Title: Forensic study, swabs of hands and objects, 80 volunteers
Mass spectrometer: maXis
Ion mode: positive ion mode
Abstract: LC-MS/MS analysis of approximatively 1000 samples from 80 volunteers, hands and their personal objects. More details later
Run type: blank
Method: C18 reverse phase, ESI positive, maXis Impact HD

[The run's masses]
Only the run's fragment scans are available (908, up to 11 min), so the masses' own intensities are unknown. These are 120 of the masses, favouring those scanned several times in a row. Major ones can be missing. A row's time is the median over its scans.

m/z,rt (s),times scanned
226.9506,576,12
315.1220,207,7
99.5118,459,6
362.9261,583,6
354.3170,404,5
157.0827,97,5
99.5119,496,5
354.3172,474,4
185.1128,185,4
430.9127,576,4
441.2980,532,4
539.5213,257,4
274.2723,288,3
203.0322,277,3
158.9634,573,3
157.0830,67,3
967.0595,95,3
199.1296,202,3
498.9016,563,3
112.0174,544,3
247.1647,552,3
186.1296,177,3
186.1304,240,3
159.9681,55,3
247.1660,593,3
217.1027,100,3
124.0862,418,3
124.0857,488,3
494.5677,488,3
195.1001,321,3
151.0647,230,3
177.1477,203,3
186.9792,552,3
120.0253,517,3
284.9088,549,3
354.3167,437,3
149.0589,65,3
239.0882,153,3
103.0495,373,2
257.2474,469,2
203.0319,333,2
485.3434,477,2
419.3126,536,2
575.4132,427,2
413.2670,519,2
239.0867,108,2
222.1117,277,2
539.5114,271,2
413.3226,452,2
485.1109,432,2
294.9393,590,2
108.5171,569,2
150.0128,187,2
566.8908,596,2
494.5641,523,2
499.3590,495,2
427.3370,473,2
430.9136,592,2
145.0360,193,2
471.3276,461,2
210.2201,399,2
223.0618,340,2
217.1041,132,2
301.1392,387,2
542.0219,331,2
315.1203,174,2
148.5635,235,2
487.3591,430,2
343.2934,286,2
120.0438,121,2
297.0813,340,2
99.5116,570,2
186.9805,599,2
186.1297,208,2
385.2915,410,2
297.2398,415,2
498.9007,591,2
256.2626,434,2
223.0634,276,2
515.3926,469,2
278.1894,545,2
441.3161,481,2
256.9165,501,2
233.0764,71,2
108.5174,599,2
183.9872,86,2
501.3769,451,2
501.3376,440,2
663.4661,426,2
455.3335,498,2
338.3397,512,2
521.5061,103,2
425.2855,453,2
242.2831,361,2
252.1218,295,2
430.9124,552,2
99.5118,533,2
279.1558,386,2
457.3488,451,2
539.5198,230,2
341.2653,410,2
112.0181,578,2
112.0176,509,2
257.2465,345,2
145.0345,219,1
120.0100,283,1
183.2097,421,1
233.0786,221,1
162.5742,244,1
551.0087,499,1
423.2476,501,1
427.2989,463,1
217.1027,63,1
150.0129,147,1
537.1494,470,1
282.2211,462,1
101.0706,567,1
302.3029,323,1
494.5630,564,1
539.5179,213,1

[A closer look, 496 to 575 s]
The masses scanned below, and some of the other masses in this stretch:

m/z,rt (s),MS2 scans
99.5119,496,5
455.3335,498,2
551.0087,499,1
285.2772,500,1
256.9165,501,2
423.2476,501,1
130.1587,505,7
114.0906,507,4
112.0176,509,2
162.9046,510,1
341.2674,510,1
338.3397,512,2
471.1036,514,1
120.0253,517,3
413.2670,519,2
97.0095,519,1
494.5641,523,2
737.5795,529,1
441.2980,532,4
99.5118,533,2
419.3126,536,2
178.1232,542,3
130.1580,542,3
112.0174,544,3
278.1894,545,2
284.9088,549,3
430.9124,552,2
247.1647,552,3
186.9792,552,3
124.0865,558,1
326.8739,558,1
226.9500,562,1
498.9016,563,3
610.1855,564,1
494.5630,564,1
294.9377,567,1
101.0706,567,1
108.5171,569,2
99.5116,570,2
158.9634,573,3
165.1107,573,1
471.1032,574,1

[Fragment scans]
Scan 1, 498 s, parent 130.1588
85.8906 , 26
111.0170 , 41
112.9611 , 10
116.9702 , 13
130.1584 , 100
Best ion formula, uncertain: C8H20N+.

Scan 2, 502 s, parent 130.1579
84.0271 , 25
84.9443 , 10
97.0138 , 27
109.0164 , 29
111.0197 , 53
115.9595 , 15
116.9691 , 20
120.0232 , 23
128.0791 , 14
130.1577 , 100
Best ion formula, uncertain: C8H20N+. This scan alone may not settle the call. Much of the strong signal is not assigned to this ion.

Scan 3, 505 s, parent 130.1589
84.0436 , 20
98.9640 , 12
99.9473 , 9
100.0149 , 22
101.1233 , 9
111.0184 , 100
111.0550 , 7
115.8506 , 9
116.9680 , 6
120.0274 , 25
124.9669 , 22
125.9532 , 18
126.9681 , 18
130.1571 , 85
Unknown.

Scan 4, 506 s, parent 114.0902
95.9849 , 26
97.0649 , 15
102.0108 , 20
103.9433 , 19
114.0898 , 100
Ion formula C6H12NO+; adduct and structure open. This scan alone may not settle the call.

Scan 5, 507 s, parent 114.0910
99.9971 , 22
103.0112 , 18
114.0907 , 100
Ion formula C6H12NO+; adduct and structure open. This scan alone may not settle the call.

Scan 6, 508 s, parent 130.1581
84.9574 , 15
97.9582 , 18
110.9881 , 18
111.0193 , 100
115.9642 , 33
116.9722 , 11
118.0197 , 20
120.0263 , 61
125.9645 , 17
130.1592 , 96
Best ion formula, uncertain: C8H20N+. Much of the strong signal is not assigned to this ion.

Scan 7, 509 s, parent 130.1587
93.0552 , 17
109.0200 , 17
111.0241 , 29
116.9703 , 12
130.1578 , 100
Best ion formula, uncertain: C8H20N+.

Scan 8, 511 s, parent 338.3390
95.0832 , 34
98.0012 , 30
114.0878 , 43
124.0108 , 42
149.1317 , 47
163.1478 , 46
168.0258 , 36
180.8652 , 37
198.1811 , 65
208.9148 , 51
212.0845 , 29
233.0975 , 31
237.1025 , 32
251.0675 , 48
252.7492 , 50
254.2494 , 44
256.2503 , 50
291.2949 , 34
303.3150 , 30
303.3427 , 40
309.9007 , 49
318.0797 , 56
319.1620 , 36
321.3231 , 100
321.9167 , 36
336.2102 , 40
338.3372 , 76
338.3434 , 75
Best ion formula, uncertain: C22H44NO+. This scan alone may not settle the call.

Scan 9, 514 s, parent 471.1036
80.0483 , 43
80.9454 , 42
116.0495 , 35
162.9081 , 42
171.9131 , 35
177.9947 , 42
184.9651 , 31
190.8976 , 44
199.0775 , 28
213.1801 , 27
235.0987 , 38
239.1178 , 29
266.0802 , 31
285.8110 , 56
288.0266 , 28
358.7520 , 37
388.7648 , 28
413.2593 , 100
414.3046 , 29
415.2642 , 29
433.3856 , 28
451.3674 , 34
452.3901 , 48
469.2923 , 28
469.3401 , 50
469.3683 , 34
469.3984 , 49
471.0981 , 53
No annotation.

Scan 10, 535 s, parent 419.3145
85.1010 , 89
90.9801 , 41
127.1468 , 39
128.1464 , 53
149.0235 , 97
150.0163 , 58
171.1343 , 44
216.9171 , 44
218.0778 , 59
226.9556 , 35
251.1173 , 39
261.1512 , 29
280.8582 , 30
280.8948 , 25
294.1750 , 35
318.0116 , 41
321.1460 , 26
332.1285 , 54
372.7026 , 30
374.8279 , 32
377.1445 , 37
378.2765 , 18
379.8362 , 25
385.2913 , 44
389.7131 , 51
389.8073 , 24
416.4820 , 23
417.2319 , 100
Best ion formula, uncertain: C26H43O4+. Much of the strong signal is not assigned to this ion.

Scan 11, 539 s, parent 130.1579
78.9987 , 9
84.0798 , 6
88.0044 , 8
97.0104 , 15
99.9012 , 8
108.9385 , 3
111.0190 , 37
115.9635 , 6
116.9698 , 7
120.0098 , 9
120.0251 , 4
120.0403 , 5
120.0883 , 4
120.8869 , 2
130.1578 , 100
Best ion formula, uncertain: C8H20N+. This scan alone may not settle the call.

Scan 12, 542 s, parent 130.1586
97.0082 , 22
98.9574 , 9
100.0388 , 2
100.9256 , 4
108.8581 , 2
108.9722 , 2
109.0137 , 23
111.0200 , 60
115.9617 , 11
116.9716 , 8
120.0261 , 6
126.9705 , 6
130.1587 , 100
Best ion formula, uncertain: C8H20N+.

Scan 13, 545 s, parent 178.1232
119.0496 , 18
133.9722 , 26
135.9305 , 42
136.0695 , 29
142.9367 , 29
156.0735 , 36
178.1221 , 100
Best ion formula, uncertain: C11H16NO+. This scan alone may not settle the call.

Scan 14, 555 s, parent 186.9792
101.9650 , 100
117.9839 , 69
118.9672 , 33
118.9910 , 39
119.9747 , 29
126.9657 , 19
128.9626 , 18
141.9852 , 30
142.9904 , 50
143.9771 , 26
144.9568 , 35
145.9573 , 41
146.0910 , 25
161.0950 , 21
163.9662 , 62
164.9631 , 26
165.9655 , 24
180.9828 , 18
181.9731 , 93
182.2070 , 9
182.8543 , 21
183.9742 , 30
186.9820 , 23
Precursor loses CO2 to 142.9904.

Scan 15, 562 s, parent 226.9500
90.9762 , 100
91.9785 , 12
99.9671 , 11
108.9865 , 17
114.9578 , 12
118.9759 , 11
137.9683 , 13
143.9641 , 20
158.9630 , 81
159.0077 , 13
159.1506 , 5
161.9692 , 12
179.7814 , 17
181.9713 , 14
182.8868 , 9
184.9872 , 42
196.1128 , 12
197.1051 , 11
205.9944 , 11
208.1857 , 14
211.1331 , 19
Reads as salt cluster ion. This scan alone may not settle the call. (p = 0.72)

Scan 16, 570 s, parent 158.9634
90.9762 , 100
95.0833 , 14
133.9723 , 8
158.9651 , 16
Reads as salt cluster ion. This scan alone may not settle the call. (p = 0.63)

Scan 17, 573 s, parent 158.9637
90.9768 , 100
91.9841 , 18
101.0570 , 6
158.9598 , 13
Reads as salt cluster ion. This scan alone may not settle the call. (p = 0.75)

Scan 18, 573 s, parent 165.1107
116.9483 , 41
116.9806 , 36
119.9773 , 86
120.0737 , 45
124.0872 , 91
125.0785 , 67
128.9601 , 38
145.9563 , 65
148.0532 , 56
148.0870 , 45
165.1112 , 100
Best ion formula, uncertain: C6H14N4Na+. This spectrum alone may not be enough to confirm it.

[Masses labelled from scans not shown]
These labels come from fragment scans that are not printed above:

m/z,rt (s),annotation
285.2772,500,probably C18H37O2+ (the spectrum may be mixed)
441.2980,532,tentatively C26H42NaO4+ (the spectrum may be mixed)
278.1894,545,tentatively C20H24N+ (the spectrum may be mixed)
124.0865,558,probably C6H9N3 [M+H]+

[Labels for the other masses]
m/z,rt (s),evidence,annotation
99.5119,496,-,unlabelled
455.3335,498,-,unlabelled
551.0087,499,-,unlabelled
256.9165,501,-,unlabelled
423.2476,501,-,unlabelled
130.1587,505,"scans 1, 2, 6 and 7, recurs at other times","tentatively C8H20N+ (perhaps background, or a peak's tail)"
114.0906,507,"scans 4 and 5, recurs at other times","probably C6H12NO+ (perhaps background, or a peak's tail)"
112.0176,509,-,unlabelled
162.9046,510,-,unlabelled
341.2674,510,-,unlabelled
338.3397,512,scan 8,tentatively C22H44NO+
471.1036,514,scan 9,unlabelled
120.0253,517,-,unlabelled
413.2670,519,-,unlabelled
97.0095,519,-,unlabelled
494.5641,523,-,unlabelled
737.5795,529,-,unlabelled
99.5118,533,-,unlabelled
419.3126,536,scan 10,tentatively C26H43O4+ (the spectrum may be mixed)
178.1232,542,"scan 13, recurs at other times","tentatively C11H16NO+ (perhaps background, or a peak's tail)"
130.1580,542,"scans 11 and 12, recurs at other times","tentatively C8H20N+ (perhaps background, or a peak's tail)"
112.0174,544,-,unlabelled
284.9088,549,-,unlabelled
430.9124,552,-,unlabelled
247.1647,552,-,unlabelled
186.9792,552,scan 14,unlabelled
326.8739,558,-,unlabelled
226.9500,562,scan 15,probably a salt cluster ion
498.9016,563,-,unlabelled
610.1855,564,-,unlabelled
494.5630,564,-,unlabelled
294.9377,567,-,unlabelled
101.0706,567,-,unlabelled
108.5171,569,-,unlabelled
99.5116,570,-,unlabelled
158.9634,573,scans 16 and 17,probably a salt cluster ion
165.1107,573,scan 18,tentatively C6H14N4Na+
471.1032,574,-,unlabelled